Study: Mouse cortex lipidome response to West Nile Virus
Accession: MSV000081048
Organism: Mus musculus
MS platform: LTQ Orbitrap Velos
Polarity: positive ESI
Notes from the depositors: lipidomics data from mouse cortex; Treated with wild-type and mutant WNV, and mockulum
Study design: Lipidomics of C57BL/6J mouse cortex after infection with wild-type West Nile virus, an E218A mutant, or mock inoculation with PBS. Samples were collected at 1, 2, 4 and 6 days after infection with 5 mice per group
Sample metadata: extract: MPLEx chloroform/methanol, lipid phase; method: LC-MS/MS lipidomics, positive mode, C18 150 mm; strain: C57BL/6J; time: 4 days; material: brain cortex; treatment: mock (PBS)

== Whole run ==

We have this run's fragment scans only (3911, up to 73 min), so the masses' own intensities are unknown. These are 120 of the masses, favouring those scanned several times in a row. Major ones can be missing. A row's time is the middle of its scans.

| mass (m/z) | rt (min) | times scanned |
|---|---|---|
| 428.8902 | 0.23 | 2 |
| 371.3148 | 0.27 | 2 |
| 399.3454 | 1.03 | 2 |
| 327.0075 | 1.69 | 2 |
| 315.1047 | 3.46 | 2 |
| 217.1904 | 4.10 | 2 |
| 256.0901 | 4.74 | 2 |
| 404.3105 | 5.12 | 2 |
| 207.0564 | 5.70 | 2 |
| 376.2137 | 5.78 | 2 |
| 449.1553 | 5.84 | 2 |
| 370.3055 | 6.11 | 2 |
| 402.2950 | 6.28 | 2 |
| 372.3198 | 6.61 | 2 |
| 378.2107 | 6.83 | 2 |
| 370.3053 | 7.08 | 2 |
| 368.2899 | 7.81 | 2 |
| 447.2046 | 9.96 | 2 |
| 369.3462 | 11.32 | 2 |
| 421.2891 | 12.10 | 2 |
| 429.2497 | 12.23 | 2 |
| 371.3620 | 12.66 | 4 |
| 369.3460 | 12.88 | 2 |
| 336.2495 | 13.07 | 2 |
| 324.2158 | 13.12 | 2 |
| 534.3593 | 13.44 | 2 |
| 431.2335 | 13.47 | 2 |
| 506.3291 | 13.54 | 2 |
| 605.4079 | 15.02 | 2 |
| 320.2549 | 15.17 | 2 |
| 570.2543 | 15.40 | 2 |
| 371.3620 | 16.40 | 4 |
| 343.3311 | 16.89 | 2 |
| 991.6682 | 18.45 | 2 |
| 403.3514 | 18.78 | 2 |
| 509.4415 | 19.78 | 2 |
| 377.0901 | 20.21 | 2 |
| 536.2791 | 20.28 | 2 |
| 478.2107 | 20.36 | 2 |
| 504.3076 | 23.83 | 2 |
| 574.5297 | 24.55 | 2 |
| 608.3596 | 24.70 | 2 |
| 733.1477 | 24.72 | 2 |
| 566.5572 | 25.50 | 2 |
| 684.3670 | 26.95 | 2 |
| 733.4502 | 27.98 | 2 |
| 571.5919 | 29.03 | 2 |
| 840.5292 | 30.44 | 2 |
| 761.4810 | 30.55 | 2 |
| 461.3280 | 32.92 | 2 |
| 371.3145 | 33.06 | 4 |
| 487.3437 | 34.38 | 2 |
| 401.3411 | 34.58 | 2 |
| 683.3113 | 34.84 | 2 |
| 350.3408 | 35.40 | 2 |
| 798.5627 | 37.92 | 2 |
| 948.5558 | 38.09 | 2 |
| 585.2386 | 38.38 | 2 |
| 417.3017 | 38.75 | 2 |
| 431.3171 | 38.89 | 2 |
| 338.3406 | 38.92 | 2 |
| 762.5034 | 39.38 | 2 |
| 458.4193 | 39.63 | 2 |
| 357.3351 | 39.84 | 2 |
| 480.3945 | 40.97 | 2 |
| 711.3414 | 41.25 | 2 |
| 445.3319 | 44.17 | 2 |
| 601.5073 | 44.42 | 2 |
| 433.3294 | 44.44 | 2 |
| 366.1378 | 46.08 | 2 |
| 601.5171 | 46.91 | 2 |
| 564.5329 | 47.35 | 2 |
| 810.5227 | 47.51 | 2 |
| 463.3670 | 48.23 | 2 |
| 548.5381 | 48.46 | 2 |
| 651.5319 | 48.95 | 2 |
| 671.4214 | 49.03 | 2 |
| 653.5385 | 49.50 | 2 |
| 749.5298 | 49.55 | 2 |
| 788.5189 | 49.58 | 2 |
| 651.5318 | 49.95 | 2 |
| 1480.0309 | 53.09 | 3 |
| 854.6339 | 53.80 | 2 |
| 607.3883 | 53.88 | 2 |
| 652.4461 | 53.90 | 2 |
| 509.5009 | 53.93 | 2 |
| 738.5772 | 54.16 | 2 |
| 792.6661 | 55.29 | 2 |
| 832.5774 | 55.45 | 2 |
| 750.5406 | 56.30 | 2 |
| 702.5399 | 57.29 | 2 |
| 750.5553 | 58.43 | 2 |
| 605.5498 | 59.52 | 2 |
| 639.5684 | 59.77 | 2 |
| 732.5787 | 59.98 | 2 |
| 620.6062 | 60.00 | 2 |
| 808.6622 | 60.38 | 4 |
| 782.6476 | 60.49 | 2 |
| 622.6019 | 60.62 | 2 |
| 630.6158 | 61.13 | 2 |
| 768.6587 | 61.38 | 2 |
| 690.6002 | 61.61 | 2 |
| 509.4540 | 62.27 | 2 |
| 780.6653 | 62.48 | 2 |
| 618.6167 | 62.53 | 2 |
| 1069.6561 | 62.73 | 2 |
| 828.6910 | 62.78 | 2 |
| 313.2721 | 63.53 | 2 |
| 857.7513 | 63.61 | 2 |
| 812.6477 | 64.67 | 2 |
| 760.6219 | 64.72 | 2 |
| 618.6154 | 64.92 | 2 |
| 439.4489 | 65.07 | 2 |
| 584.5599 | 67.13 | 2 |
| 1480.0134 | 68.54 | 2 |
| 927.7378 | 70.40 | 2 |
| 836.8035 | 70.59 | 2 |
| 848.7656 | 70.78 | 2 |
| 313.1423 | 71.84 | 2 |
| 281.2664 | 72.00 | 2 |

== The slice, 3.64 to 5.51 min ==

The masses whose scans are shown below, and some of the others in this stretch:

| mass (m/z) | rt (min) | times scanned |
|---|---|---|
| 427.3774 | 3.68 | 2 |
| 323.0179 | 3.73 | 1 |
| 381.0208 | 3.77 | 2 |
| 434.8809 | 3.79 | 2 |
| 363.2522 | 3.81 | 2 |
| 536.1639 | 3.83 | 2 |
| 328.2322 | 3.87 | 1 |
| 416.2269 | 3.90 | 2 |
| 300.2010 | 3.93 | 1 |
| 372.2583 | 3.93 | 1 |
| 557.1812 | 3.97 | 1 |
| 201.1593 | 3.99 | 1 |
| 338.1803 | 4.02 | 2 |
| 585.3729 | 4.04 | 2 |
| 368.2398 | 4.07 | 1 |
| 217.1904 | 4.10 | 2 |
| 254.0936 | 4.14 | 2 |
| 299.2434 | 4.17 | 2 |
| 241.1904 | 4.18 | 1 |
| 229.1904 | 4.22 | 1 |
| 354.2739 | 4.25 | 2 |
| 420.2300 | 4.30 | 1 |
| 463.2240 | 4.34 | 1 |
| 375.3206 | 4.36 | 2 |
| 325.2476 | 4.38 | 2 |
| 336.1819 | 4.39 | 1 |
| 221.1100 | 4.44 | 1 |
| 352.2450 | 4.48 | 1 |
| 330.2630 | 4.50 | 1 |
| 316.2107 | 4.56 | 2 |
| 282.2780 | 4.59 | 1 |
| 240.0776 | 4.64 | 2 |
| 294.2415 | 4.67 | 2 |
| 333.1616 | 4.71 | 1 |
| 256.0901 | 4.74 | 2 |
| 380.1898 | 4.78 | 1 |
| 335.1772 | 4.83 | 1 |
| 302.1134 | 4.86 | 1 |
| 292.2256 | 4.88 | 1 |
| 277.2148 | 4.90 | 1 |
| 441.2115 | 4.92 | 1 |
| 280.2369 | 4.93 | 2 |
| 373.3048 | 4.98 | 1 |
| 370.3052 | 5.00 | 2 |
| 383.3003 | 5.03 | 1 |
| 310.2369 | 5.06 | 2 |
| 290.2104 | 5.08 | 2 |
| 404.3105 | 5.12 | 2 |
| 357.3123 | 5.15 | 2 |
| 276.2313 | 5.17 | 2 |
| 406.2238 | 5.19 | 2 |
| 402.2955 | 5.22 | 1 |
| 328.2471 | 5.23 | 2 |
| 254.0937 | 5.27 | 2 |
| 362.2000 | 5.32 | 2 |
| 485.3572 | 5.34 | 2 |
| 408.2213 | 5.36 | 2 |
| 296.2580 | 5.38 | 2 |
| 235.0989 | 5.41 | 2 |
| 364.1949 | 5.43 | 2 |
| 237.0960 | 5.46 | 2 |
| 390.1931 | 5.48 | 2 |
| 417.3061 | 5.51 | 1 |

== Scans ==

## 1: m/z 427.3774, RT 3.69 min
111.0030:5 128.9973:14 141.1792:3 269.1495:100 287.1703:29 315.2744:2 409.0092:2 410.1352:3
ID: The ion is C26H51O4+. A better scan would help confirm this. Much of the strong signal is not assigned to this ion.

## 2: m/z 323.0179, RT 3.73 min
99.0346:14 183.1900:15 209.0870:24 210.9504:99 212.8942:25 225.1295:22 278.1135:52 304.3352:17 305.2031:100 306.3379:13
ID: Unassigned.

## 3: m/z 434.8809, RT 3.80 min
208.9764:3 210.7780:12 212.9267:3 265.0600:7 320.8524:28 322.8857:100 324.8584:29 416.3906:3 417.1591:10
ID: Reads as inorganic or metal-containing ion. A better scan would help confirm this. (p = 0.78)

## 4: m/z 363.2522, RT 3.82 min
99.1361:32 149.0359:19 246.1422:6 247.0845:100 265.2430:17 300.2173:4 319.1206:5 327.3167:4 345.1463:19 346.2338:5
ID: Best ion formula, uncertain: C22H35O4+. A better scan would help confirm this. Much of the strong signal is not assigned to this ion.

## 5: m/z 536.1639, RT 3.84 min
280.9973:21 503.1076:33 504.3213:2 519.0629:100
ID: Reads as siloxane background ion. A better scan would help confirm this. (p = 0.93)

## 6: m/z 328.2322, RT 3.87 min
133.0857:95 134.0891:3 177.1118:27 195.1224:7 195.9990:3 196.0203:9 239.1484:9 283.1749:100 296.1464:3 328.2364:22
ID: Likely formula C14H30O7 ([M+NH4]+, ion C14H34NO7+). (p = 0.81).
Chance of each structure for C14H30O7 [M+NH4]+:
- CCOCCOCCOCCOCCOCCOCCO, p=0.47
- none of these, p=0.53
Peaks:
- 133.0857: C6H13O3+
- 177.1118: C8H17O4+
- 195.1224: C8H19O5+
- 239.1484: C10H23O6+ loss of C4H11NO
- 283.1749: C12H27O7+ loss of C2H7N
- 328.2364: C14H34NO7+ precursor

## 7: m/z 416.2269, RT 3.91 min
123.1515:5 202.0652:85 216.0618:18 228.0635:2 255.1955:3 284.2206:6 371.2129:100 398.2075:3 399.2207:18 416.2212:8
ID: The ion is C20H34NO8+. A better scan would help confirm this. Much of the strong signal is not assigned to this ion.

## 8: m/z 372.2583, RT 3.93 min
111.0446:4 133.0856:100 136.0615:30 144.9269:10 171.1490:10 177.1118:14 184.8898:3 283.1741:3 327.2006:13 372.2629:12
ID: Best ion formula, uncertain: C16H38NO8+. (p = 0.57).
Chance of each structure for C16H34O8 [M+NH4]+:
- CCOCCOCCOCCOCCOCCOCCOCCO, p=0.27
- CCC(O)COCCOCCOCCOCCOCCOCCO, p=0.05
- none of these, p=0.68
Peaks:
- 133.0856: C6H13O3+
- 177.1118: C8H17O4+
- 327.2006: C14H31O8+ loss of C2H7N
- 372.2629: C16H38NO8+ precursor

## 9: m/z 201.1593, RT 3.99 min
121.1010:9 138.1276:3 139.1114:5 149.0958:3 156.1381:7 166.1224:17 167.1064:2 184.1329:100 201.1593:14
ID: Tentatively decanediamide, NC(=O)CCCCCCCCC(N)=O or a related isomer (C10H20N2O2, [M+H]+). (p = 0.50). Class: Fatty Acyls.
Chance of each structure for C10H20N2O2 [M+H]+:
- decanediamide, NC(=O)CCCCCCCCC(N)=O, p=0.37
- 2-methylnonanediamide, CC(CCCCCCC(N)=O)C(N)=O, p=0.03
- none of these, p=0.60
Peaks:
- 121.1010: C9H13+
- 139.1114: C9H15O+ loss of CH6N2O
- 156.1381: C9H18NO+ loss of CH3NO
- 166.1224: C10H16NO+ loss of H2O + NH3
- 184.1329: C10H18NO2+ loss of NH3
- 201.1593: C10H21N2O2+ precursor

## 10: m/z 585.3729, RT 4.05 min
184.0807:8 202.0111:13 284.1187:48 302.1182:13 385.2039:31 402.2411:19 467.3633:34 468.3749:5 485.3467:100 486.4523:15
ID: Best ion formula, uncertain: C30H53N2O9+. A better scan would help confirm this. (p = 0.73).
Peaks:
- 184.0807: C5H14NO6+
- 202.0111: C7H6O7+•
- 284.1187: C21H16O+•
- 302.1182: C20H16NO2+
- 485.3467: C27H49O7+

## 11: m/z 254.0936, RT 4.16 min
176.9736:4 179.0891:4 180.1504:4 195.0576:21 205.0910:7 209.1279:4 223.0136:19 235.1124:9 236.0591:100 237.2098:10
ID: The ion is C13H17ClNO2+. A better scan would help confirm this. (p = 0.98).
Peaks:
- 195.0576: C11H12ClO+ loss of C2H5NO
- 236.0591: C13H13ClO2+•

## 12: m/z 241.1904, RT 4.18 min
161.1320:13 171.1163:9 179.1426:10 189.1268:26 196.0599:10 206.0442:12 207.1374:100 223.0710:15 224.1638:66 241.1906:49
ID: Candidate ion formulas, none certain: C13H25N2O2+ 0.67. Top candidate: [M+H]+ of C13H24N2O2. Under C13H25N2O2+: peaks explained: 224.1638 C13H22NO2+, 179.1426 C12H19O+, 161.1320 C12H17+. Mass differences fit NH3 to 224.1638.

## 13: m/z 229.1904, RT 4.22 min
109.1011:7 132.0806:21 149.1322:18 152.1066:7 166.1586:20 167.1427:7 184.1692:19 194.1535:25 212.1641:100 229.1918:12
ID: The ion is C12H25N2O2+. (p = 1.00).
Chance of each structure:
- Dodecanediamide, NC(=O)CCCCCCCCCCC(N)=O as [M+H]+, p=0.44
- 2,9-dimethyldecanediamide, CC(CCCCCCC(C)C(N)=O)C(N)=O as [M+H]+, p=0.06
- azacyclotridecane-2,13-dione, O=C1CCCCCCCCCCC(=O)N1 as [M+NH4]+, p=0.04
- none of these, p=0.46
Peaks:
- 109.1011: C8H13+
- 149.1322: C11H17+
- 152.1066: C9H14NO+
- 166.1586: C11H20N+ loss of CH5NO2
- 167.1427: C11H19O+ loss of CH6N2O
- 184.1692: C11H22NO+ loss of CH3NO
- 194.1535: C12H20NO+ loss of H2O + NH3
- 212.1641: C12H22NO2+ loss of NH3
- 229.1918: C12H25N2O2+ precursor

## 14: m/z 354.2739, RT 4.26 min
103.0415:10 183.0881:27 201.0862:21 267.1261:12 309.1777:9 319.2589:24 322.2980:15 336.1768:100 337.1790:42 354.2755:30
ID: The ion is C19H36N3O3+. A better scan would help confirm this. Much of the strong signal is not assigned to this ion.

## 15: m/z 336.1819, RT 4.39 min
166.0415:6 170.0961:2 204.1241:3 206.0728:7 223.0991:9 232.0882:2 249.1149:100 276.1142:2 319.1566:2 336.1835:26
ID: Likely formula C18H26ClN3O ([M+H]+, ion C18H27ClN3O+). (p = 0.86).
Peaks:
- 166.0415: C9H9ClN+
- 206.0728: C12H13ClN+
- 223.0991: C12H16ClN2+
- 249.1149: C14H18ClN2+ loss of C4H9NO
- 336.1835: C18H27ClN3O+ precursor

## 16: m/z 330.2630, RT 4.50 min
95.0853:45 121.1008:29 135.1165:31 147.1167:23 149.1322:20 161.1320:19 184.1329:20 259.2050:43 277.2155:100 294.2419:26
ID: The ion is C18H36NO4+. (p = 1.00). Class: Fatty Acyls.
Peaks:
- 95.0853: C7H11+
- 121.1008: C9H13+
- 135.1165: C10H15+
- 147.1167: C11H15+
- 149.1322: C11H17+
- 161.1320: C12H17+
- 184.1329: C10H18NO2+
- 259.2050: C18H27O+
- 277.2155: C18H29O2+ loss of 2 H2O + NH3
- 294.2419: C18H32NO2+ loss of 2 H2O

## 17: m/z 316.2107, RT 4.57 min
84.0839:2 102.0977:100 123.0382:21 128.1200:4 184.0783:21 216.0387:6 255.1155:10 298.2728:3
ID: The ion is C16H30NO5+. A better scan would help confirm this. Much of the strong signal is not assigned to this ion.

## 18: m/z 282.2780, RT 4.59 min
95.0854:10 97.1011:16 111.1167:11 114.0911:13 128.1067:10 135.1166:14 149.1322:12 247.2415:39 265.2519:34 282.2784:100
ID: Tentatively the lipid FA 18:1 amide (C18H35NO, [M+H]+). (p = 0.50).
Peaks:
- 95.0854: C7H11+
- 97.1011: C7H13+
- 111.1167: C8H15+
- 114.0911: C6H12NO+
- 128.1067: C7H14NO+
- 135.1166: C10H15+
- 149.1322: C11H17+
- 247.2415: C18H31+ loss of H2O + NH3
- 265.2519: C18H33O+ loss of NH3
- 282.2784: C18H36NO+ precursor

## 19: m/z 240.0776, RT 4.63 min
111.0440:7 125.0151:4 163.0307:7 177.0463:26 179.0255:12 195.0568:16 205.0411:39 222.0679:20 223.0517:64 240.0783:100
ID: Likely Hydroxynorketamine, NC1(c2ccccc2Cl)CCCC(O)C1=O (C12H14ClNO2, [M+H]+). (p = 0.72).
Chance of each structure for C12H14ClNO2 [M+H]+:
- Hydroxynorketamine, NC1(c2ccccc2Cl)CCCC(O)C1=O, p=0.72
- 2-amino-2-(2-chlorophenyl)-5-hydroxycyclohexan-1-one, NC1(c2ccccc2Cl)CCC(O)CC1=O, p=0.05
- none of these, p=0.23
Peaks:
- 111.0440: C6H7O2+
- 125.0151: C7H6Cl+ chlorobenzyl
- 163.0307: C10H8Cl+ loss of C2H7NO2
- 177.0463: C11H10Cl+ loss of CH5NO2
- 179.0255: C10H8ClO+ loss of C2H7NO
- 195.0568: C11H12ClO+ loss of CH3NO
- 205.0411: C12H10ClO+ loss of H2O + NH3
- 222.0679: C12H13ClNO+ loss of H2O
- 223.0517: C12H12ClO2+ loss of NH3
- 240.0783: C12H15ClNO2+ precursor

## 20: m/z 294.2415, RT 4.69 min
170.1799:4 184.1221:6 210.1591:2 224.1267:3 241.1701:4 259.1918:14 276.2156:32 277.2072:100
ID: The ion is C18H32NO2+. A better scan would help confirm this. Much of the strong signal is not assigned to this ion.

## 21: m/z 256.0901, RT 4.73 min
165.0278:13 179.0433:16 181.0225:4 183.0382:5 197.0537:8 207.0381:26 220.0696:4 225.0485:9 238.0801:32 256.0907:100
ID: Mass differences fit H2O to 238.0801, CH5N to 225.0485, 2 H2O to 220.0696, C3H9NO2 to 165.0278.

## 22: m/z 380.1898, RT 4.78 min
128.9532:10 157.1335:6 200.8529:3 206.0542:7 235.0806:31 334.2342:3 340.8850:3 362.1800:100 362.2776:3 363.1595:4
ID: Candidate ion formulas, none certain: C15H27N5NaO5+ 0.15. Mass differences fit H2O to 362.1800. Fragments with one fitting formula: 157.1335 C8H17N2O+.

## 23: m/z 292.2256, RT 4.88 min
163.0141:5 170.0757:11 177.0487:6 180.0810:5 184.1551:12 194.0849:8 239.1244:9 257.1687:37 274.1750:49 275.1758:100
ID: Best ion formula, uncertain: C18H30NO2+. Much of the strong signal is not assigned to this ion.

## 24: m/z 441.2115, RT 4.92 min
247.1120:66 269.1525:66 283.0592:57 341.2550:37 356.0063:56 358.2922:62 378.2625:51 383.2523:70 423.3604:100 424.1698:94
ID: Best ion formula, uncertain: C23H29N4O5+. Much of the strong signal is not assigned to this ion.

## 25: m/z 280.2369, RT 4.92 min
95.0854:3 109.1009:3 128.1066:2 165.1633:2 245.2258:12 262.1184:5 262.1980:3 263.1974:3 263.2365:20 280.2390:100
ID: Fragments with one fitting formula: 165.1633 C12H21+, 109.1009 C8H13+, 95.0854 C7H11+.

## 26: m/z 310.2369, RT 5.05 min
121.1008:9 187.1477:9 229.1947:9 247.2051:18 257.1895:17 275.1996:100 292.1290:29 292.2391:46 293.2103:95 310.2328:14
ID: Likely formula C18H28O3 ([M+NH4]+, ion C18H32NO3+). (p = 0.79).
Chance of each structure for C18H28O3 [M+NH4]+:
- FA 18:4+1O, CCC=CCC1C(=O)C=CC1CCCCCCCC(=O)O, p=0.10
- 12,13(S)-EOTrE, CCC=CCC1OC1=CC=CCCCCCCCC(=O)O, p=0.04
- none of these, p=0.86
Peaks:
- 121.1008: C9H13+
- 229.1947: C17H25+
- 247.2051: C17H27O+ loss of CH5NO2
- 257.1895: C18H25O+ loss of 2 H2O + NH3
- 275.1996: C18H27O2+ loss of H2O + NH3
- 293.2103: C18H29O3+ loss of NH3

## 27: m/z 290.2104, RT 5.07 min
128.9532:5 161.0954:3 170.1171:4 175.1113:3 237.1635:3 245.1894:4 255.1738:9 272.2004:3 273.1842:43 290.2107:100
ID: The ion is C18H28NO2+. (p = 1.00).
Peaks:
- 161.0954: C11H13O+
- 170.1171: C9H16NO2+
- 175.1113: C12H15O+
- 237.1635: C18H21+ loss of 2 H2O + NH3
- 245.1894: C17H25O+ loss of CH3NO
- 255.1738: C18H23O+ loss of H2O + NH3
- 272.2004: C18H26NO+ loss of H2O
- 273.1842: C18H25O2+ loss of NH3
- 290.2107: C18H28NO2+ precursor

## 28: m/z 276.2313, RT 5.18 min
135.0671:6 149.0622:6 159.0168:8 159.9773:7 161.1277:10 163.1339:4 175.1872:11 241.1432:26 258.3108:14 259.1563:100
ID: The ion is C18H30NO+. A better scan would help confirm this. Much of the strong signal is not assigned to this ion.

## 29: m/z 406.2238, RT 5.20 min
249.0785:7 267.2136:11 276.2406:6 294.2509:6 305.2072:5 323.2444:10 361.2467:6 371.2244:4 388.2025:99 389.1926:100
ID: The ion is C22H33ClN3O2+. A better scan would help confirm this. Much of the strong signal is not assigned to this ion.

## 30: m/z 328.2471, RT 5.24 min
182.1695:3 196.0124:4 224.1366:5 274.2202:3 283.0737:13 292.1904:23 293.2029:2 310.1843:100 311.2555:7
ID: The ion is C18H34NO4+. A better scan would help confirm this. Much of the strong signal is not assigned to this ion.

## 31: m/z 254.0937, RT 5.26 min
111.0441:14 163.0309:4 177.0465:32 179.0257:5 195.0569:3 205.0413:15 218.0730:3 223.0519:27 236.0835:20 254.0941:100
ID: Likely formula C13H16ClNO2 ([M+H]+, ion C13H17ClNO2+). (p = 0.98).
Chance of each structure for C13H16ClNO2 [M+H]+:
- Cyclohexanone, 2-(2-chlorophenyl)-6-hydroxy-2-(methylamino), CNC1(c2ccccc2Cl)CCCC(O)C1=O, p=0.24
- 4-Hydroxyketamine, CNC1(c2ccccc2Cl)CC(O)CCC1=O, p=0.17
- CNC1(c2ccccc2Cl)CCC(O)CC1=O, p=0.13
- none of these, p=0.46
Peaks:
- 111.0441: C6H7O2+
- 163.0309: C10H8Cl+ loss of C3H9NO2
- 177.0465: C11H10Cl+ loss of C2H7NO2
- 179.0257: C10H8ClO+ loss of C3H9NO
- 195.0569: C11H12ClO+ loss of C2H5NO
- 205.0413: C12H10ClO+
- 218.0730: C13H13ClN+ loss of 2 H2O
- 223.0519: C12H12ClO2+ loss of CH5N
- 236.0835: C13H15ClNO+ loss of H2O
- 254.0941: C13H17ClNO2+ precursor

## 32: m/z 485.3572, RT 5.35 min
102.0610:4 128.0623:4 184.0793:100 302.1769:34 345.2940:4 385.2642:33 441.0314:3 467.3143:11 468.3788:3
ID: The ion is C26H49N2O6+. A better scan would help confirm this. Much of the strong signal is not assigned to this ion.

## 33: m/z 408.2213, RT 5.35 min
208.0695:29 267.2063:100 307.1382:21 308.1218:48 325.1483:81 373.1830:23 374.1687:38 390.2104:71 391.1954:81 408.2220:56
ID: Mass differences fit NH3 to 391.1954, H2O to 390.2104.

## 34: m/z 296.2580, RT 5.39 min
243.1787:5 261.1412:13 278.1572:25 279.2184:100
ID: Best ion formula, uncertain: C18H34NO2+.

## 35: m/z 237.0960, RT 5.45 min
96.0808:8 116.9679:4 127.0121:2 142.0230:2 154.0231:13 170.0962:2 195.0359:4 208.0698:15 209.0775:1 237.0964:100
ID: Unknown.

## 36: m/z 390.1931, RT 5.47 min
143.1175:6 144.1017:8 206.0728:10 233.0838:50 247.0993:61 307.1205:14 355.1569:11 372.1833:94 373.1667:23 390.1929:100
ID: Likely formula C21H28ClN3O2 ([M+H]+, ion C21H29ClN3O2+). (p = 0.71).
Peaks:
- 143.1175: C7H15N2O+
- 144.1017: C7H14NO2+
- 206.0728: C12H13ClN+
- 233.0838: C13H14ClN2+
- 247.0993: C14H16ClN2+
- 307.1205: C16H20ClN2O2+ loss of C5H9N
- 355.1569: C21H24ClN2O+ loss of H2O + NH3
- 372.1833: C21H27ClN3O+ loss of H2O
- 373.1667: C21H26ClN2O2+ loss of NH3
- 390.1929: C21H29ClN3O2+ precursor

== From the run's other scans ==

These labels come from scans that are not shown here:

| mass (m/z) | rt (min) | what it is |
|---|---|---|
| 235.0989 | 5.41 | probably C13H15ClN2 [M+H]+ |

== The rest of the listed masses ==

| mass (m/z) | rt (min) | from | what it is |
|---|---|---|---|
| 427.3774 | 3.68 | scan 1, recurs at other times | probably C26H51O4+ (the spectrum may be mixed) (perhaps background, or a peak's tail) |
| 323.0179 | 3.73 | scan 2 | no label |
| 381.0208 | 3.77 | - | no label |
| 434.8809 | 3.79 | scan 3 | probably an inorganic or metal-containing ion |
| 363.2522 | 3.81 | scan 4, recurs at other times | tentatively C22H35O4+ (the spectrum may be mixed) (perhaps background, or a peak's tail) |
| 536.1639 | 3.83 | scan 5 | probably a siloxane background ion |
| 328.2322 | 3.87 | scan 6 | probably C14H30O7 [M+NH4]+ |
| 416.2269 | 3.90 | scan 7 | probably C20H34NO8+ (the spectrum may be mixed) |
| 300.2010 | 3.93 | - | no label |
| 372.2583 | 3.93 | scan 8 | tentatively C16H38NO8+ |
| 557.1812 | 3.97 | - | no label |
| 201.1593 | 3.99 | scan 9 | tentatively decanediamide or an isomer, C10H20N2O2 [M+H]+ |
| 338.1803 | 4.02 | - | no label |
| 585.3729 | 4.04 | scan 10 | tentatively C30H53N2O9+ |
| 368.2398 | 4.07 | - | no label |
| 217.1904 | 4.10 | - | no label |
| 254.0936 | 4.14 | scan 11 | probably C13H17ClNO2+ |
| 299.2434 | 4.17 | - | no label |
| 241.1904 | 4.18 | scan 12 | no label |
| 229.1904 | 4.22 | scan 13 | C12H25N2O2+ |
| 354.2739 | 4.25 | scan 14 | probably C19H36N3O3+ (the spectrum may be mixed) |
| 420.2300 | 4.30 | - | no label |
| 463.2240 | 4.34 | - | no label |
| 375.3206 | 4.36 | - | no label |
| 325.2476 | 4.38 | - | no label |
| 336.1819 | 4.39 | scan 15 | probably C18H26ClN3O [M+H]+ |
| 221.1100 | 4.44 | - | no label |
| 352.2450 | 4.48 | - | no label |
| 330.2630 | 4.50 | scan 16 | C18H36NO4+ |
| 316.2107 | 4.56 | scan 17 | probably C16H30NO5+ (the spectrum may be mixed) |
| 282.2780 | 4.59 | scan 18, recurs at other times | tentatively FA 18:1 amide, C18H35NO [M+H]+, usually a lab contaminant (perhaps background, or a peak's tail) |
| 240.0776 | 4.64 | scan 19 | likely Hydroxynorketamine, C12H14ClNO2 [M+H]+ |
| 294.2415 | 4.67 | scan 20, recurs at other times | probably C18H32NO2+ (the spectrum may be mixed) (perhaps background, or a peak's tail) |
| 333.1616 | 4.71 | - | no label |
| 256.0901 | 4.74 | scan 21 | no label |
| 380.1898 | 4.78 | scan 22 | no label |
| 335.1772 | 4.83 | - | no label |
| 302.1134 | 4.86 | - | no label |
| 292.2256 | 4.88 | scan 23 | tentatively C18H30NO2+ (the spectrum may be mixed) |
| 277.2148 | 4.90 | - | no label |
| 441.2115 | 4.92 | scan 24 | tentatively C23H29N4O5+ (the spectrum may be mixed) |
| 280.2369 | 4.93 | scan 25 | no label |
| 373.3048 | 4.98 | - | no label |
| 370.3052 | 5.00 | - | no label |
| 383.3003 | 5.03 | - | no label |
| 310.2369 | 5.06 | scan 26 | probably C18H28O3 [M+NH4]+ |
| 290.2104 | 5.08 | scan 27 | C18H28NO2+ |
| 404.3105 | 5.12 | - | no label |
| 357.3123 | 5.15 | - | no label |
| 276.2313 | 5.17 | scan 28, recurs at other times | probably C18H30NO+ (the spectrum may be mixed) (perhaps background, or a peak's tail) |
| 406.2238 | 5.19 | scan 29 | probably C22H33ClN3O2+ (the spectrum may be mixed) |
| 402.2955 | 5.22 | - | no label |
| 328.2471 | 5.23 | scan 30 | probably C18H34NO4+ (the spectrum may be mixed) |
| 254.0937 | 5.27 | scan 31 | probably C13H16ClNO2 [M+H]+ |
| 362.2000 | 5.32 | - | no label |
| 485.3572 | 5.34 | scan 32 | probably C26H49N2O6+ (the spectrum may be mixed) |
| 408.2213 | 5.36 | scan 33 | no label |
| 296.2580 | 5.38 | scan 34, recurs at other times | tentatively C18H34NO2+ (perhaps background, or a peak's tail) |
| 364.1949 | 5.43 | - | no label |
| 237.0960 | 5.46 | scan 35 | no label |
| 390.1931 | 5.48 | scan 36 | probably C21H28ClN3O2 [M+H]+ |
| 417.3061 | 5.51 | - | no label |